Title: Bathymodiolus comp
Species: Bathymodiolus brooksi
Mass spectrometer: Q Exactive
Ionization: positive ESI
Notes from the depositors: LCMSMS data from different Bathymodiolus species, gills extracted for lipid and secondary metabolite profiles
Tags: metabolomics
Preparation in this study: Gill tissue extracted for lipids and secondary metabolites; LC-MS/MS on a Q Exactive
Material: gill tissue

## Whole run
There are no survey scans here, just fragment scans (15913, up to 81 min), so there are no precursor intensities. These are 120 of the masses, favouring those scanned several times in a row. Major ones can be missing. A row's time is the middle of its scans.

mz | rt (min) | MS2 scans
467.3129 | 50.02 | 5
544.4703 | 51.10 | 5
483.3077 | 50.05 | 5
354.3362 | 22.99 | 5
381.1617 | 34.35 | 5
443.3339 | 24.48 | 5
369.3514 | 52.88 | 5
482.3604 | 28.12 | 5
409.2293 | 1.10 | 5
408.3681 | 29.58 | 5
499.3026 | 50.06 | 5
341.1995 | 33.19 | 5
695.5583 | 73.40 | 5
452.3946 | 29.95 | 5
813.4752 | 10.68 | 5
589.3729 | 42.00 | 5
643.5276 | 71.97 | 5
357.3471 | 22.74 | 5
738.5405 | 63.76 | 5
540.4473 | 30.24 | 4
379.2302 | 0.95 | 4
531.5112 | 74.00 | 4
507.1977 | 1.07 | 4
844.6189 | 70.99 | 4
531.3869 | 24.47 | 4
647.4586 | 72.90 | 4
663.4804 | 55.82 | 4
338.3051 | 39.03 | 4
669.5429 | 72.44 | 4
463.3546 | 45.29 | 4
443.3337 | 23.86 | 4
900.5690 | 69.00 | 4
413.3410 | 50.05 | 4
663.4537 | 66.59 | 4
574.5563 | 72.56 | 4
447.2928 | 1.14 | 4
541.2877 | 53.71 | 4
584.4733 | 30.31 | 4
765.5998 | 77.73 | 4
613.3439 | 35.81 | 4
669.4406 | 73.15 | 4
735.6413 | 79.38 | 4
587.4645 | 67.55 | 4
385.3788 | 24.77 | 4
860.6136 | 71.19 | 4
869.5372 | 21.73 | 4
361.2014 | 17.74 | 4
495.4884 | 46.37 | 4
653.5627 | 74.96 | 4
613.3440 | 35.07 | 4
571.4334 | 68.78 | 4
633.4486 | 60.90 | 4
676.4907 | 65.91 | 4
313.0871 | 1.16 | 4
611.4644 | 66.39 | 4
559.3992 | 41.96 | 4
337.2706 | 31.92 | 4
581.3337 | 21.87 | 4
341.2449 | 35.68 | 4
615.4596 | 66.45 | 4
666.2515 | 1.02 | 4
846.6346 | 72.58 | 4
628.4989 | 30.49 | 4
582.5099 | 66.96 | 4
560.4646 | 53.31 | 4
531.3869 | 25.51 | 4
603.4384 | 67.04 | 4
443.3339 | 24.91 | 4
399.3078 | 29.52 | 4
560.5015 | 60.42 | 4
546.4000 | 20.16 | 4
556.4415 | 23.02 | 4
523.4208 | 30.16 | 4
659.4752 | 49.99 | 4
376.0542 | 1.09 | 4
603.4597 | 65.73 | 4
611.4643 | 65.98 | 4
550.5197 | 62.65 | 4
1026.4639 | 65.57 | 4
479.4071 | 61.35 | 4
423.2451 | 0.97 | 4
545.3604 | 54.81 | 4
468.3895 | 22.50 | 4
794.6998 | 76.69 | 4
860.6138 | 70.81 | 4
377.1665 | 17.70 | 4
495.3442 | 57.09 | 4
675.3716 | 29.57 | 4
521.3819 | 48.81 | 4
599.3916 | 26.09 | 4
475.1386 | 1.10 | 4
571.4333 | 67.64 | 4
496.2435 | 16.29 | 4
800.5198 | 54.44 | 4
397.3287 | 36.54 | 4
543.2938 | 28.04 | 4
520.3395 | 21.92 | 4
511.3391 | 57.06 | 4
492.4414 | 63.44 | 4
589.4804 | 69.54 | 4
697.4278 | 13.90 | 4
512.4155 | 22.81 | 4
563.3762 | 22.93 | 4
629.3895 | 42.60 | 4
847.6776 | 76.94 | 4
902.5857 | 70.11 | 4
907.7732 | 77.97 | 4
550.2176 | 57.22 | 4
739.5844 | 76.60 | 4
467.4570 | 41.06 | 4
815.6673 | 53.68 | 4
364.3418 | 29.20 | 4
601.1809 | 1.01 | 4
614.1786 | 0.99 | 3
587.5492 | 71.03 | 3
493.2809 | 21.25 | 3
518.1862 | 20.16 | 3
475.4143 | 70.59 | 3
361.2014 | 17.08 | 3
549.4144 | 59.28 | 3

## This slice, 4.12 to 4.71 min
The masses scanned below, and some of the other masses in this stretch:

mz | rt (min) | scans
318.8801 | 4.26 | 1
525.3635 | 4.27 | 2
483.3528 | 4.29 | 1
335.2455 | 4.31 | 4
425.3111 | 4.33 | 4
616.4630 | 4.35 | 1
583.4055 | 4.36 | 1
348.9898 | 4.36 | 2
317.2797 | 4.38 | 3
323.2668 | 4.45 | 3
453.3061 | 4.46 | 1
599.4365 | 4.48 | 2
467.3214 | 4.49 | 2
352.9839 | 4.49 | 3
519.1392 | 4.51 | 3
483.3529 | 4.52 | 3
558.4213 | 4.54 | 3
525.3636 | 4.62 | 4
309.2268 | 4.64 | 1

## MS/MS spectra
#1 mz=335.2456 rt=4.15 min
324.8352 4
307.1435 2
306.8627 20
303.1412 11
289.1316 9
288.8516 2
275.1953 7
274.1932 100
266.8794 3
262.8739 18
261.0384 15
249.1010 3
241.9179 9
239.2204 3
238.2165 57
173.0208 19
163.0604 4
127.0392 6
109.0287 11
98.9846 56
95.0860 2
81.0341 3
By mass alone: 127.0392 C6H7O3+, 109.0287 C6H5O2+.

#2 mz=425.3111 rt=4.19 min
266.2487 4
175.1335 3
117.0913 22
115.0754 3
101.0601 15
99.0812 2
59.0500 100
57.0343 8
C21H44O8, seen as [M+H]+. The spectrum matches PPG (7), CC(O)COC(C)COC(C)COC(C)COC(C)COC(C)COC(C)CO (MSI level 2).
Assigned peaks: m/z 175.1335 C9H19O3+; m/z 117.0913 C6H13O2+; m/z 115.0754 C6H11O2+; m/z 99.0812 C6H11O+; m/z 59.0500 C3H7O+; m/z 57.0343 C3H5O+

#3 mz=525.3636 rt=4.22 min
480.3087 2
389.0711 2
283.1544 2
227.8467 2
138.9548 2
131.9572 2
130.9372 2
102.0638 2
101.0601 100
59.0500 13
Tentative composition C26H53O10+.
Assigned peaks: m/z 101.0601 C5H9O2+; m/z 59.0500 C3H7O+

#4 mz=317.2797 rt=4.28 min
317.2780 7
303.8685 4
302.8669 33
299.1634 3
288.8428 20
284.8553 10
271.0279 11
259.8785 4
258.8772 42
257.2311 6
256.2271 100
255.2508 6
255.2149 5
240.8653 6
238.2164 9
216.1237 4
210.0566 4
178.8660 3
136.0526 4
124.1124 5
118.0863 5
Tentative composition C17H37N2O3+.

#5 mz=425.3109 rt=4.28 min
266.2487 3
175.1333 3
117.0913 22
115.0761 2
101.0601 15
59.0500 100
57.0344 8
Putatively PPG (7) (C21H44O8, [M+H]+): CC(O)COC(C)COC(C)COC(C)COC(C)COC(C)COC(C)CO.
Assigned peaks: m/z 175.1333 C9H19O3+; m/z 117.0913 C6H13O2+; m/z 115.0761 C6H11O2+; m/z 59.0500 C3H7O+; m/z 57.0344 C3H5O+

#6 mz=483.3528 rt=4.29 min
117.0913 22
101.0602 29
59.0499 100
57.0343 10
C24H50O9, seen as [M+H]+. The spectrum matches PPG (8), C(OC(C)COC(C)COC(C)CO)C(C)OCC(C)OCC(C)OCC(C)OCC(C)O (MSI level 2).
Assigned peaks: m/z 117.0913 C6H13O2+; m/z 59.0499 C3H7O+; m/z 57.0343 C3H5O+

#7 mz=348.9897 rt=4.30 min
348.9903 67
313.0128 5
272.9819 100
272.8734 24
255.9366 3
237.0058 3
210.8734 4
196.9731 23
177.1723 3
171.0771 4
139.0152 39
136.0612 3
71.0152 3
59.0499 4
Composition C9H18Cl3NaO4P+; not identified further.

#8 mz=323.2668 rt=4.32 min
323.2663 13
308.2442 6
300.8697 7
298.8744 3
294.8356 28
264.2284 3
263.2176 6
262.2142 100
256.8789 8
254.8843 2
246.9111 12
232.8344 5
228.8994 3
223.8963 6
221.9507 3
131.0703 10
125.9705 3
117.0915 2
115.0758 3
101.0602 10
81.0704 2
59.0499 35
By mass alone: 101.0602 C5H9O2+.

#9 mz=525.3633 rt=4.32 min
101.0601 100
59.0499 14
Tentative composition C26H53O10+.
Candidates for C26H52O10 [M+H]+, with the chance of each: CC(=O)OCCCOCCCOCCCOCCCOCCCOCCCOCCCOCCCO (28%); CCCCCCCOCCOCCOCCOCCOCCOCCOCCOCCC(=O)OCC (4%); not listed (68%)
Assigned peaks: m/z 101.0601 C5H9O2+; m/z 59.0499 C3H7O+

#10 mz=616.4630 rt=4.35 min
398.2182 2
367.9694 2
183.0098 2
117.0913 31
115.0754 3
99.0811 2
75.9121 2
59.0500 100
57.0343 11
Tentatively PPG (10), CC(O)COC(C)COC(C)COC(C)COC(C)COC(C)COC(C)COC(C)COC(C)COC(C)CO (C30H62O11, [M+NH4]+).
Candidates for C30H62O11 [M+NH4]+, with the chance of each: PPG (10), CC(O)COC(C)COC(C)COC(C)COC(C)COC(C)COC(C)COC(C)COC(C)COC(C)CO (58%); CC(O)COC(C)COC(C)COC(C)COC(C)COCC(C)OCC(C)OCC(C)OCC(C)OCC(C)O (6%); not listed (36%)
Assigned peaks: m/z 117.0913 C6H13O2+; m/z 59.0500 C3H7O+; m/z 57.0343 C3H5O+

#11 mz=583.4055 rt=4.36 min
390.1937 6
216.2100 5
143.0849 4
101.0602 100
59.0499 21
By mass alone: 101.0602 C5H9O2+. Tentative formulas, best first: C29H59O11+ 0.28.

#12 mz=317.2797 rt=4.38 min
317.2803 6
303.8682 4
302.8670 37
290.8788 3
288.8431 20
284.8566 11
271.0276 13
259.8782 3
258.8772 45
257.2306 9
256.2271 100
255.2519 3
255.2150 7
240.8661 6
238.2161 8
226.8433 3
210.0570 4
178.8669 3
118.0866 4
Tentative composition C17H37N2O3+.

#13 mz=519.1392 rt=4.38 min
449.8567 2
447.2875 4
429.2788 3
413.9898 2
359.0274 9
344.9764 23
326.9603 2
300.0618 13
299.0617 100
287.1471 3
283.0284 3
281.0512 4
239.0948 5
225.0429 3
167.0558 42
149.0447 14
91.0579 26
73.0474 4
Reads as siloxane background ion.

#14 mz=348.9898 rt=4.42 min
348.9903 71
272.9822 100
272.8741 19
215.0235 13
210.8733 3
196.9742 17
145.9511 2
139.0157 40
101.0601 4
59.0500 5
Likely Tris(1-chloro-2-propyl)phosphate, CC(CCl)OP(=O)(OC(C)CCl)OC(C)CCl or a close isomer (C9H18Cl3O4P, [M+Na]+).
Candidates for C9H18Cl3O4P [M+Na]+, with the chance of each: Tris(1-chloro-2-propyl)phosphate, CC(CCl)OP(=O)(OC(C)CCl)OC(C)CCl (50%); Tris(3-chloropropyl) phosphate, O=P(OCCCCl)(OCCCCl)OCCCCl (7%); Tris(2-chloropropyl) phosphate, CC(Cl)COP(=O)(OCC(C)Cl)OCC(C)Cl (6%); bis(1-chloropropan-2-yl) 2-chloropropyl phosphate, CC(Cl)COP(=O)(OC(C)CCl)OC(C)CCl (6%); not listed (31%)
Assigned peaks: m/z 348.9903 precursor; m/z 59.0500 C3H7O+

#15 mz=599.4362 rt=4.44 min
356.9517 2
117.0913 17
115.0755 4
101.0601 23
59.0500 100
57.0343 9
[M+H]+ of C30H62O11; a weak lead is CC(O)COC(C)COC(C)COC(C)COC(C)COCC(C)OCC(C)OCC(C)OCC(C)OCC(C)O or something close to it. Class: Organooxygen compounds.
Assigned peaks: m/z 117.0913 C6H13O2+; m/z 115.0755 C6H11O2+; m/z 101.0601 C5H9O2+; m/z 59.0500 C3H7O+; m/z 57.0343 C3H5O+

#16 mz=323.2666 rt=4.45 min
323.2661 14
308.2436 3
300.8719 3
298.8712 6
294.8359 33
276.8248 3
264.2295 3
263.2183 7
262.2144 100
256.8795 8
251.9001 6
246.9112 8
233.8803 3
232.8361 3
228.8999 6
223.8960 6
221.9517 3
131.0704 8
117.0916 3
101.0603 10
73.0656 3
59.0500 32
By mass alone: 101.0603 C5H9O2+.

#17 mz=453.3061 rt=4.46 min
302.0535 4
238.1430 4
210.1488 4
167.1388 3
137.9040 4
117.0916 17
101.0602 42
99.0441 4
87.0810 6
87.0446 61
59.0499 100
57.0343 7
Tentative composition C22H45O9+.
Candidates for C22H44O9 [M+H]+, with the chance of each: CC(O)COC(C)COC(C)COC(C)COC(C)COC(C)COC(C)COC=O (in silico) (13%); not listed (87%)
Assigned peaks: m/z 117.0916 C6H13O2+; m/z 101.0602 C5H9O2+; m/z 99.0441 C5H7O2+; m/z 87.0810 C5H11O+; m/z 87.0446 C4H7O2+; m/z 59.0499 C3H7O+; m/z 57.0343 C3H5O+

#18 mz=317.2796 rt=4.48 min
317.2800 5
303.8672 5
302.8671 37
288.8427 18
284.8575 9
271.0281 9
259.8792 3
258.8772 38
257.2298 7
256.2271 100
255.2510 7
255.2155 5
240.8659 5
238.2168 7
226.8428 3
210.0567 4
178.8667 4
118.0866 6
Tentative composition C17H37N2O3+.
Candidates for C17H36N2O3 [M+H]+, with the chance of each: CCCCCCCCCCCC(=O)NCC(O)C[N+](C)(C)[O-] (in silico) (13%); not listed (87%)
Assigned peaks: m/z 317.2800 precursor; m/z 256.2271 C15H30NO2+ loss of C2H7NO; m/z 238.2168 C15H28NO+; m/z 118.0866 C5H12NO2+

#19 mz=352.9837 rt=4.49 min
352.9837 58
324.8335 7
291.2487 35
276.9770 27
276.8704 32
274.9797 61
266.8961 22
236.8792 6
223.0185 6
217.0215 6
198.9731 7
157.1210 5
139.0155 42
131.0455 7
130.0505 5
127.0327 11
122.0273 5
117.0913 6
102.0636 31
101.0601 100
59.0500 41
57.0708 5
By mass alone: 117.0913 C6H13O2+, 101.0601 C5H9O2+.

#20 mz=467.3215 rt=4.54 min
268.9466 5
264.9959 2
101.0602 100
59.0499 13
Tentative composition C23H47O9+.
Candidates for C23H46O9 [M+H]+, with the chance of each: CC(=O)OC(C)COC(C)COC(C)COC(C)COC(C)COC(C)COC(C)CO (in silico) (11%); not listed (89%)
Assigned peaks: m/z 101.0602 C5H9O2+; m/z 59.0499 C3H7O+

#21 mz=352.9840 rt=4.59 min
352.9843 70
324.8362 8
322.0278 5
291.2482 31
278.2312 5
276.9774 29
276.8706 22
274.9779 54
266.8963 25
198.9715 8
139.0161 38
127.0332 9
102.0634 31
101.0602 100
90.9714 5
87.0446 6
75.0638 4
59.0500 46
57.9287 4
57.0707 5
By mass alone: 101.0602 C5H9O2+, 87.0446 C4H7O2+.

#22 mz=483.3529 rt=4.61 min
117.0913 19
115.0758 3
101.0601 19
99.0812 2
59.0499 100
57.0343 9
Neutral formula C24H50O9 ([M+H]+); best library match PPG (8), SMILES CC(O)COC(C)COC(C)COC(C)COC(C)COC(C)COC(C)COC(C)CO.
Assigned peaks: m/z 117.0913 C6H13O2+; m/z 115.0758 C6H11O2+; m/z 99.0812 C6H11O+; m/z 59.0499 C3H7O+; m/z 57.0343 C3H5O+

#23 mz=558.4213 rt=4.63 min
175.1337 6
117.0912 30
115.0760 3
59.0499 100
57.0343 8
PPG (9), CC(O)COC(C)COC(C)COC(C)COC(C)COC(C)COC(C)COC(C)COC(C)CO or a close isomer (C27H56O10, [M+NH4]+).
Candidates for C27H56O10 [M+NH4]+, with the chance of each: PPG (9), CC(O)COC(C)COC(C)COC(C)COC(C)COC(C)COC(C)COC(C)COC(C)CO (49%); not listed (51%)
Assigned peaks: m/z 175.1337 C9H19O3+; m/z 117.0912 C6H13O2+; m/z 59.0499 C3H7O+; m/z 57.0343 C3H5O+

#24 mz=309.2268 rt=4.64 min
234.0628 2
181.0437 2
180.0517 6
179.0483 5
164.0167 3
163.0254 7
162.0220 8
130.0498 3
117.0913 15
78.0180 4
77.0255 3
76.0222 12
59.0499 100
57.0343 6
Ion C15H33O6+, likely [M+H]+ of C15H32O6; structure open.
Assigned peaks: m/z 117.0913 C6H13O2+; m/z 59.0499 C3H7O+; m/z 57.0343 C3H5O+

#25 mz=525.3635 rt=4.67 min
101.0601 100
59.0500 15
Composition C26H53O10+; not identified further.
Assigned peaks: m/z 101.0601 C5H9O2+; m/z 59.0500 C3H7O+

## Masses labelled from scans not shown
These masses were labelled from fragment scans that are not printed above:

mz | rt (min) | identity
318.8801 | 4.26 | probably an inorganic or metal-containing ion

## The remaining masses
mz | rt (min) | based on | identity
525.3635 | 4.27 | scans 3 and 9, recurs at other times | tentatively C26H53O10+ (perhaps background, or a peak's tail)
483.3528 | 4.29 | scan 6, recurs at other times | putatively PPG (8), C24H50O9 [M+H]+, usually a lab contaminant (perhaps background, or a peak's tail)
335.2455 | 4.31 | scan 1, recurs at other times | unknown (perhaps background, or a peak's tail)
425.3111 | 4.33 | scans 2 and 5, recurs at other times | putatively PPG (7), C21H44O8 [M+H]+, usually a lab contaminant (perhaps background, or a peak's tail)
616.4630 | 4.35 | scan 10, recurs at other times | tentatively PPG (10), C30H62O11 [M+NH4]+, usually a lab contaminant (perhaps background, or a peak's tail)
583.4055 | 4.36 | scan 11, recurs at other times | unknown (perhaps background, or a peak's tail)
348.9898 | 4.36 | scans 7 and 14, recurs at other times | likely Tris(1-chloro-2-propyl)phosphate or an isomer, C9H18Cl3O4P [M+Na]+, usually a lab contaminant (perhaps background, or a peak's tail)
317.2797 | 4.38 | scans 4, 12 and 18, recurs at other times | tentatively C17H37N2O3+ (perhaps background, or a peak's tail)
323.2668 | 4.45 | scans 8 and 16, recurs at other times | unknown (perhaps background, or a peak's tail)
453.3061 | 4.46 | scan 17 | tentatively C22H45O9+
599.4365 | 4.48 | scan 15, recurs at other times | tentatively CC(O)COC(C)COC(C)COC(C)COC(C)COCC(C)OCC(C)OCC(C)OCC(C)OCC(C)O or an isomer, C30H62O11 [M+H]+, usually a lab contaminant (perhaps background, or a peak's tail)
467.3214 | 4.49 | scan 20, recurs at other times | tentatively C23H47O9+ (perhaps background, or a peak's tail)
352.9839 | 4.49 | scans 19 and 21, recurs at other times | unknown (perhaps background, or a peak's tail)
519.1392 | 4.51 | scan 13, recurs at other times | probably a siloxane background ion (perhaps background, or a peak's tail)
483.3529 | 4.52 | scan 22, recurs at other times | putatively PPG (8), C24H50O9 [M+H]+, usually a lab contaminant (perhaps background, or a peak's tail)
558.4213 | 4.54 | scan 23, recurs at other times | PPG (9) or an isomer, C27H56O10 [M+NH4]+, usually a lab contaminant (perhaps background, or a peak's tail)
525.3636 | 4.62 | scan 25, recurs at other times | C26H53O10+ (perhaps background, or a peak's tail)
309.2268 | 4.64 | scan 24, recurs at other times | probably C15H32O6 [M+H]+ (perhaps background, or a peak's tail)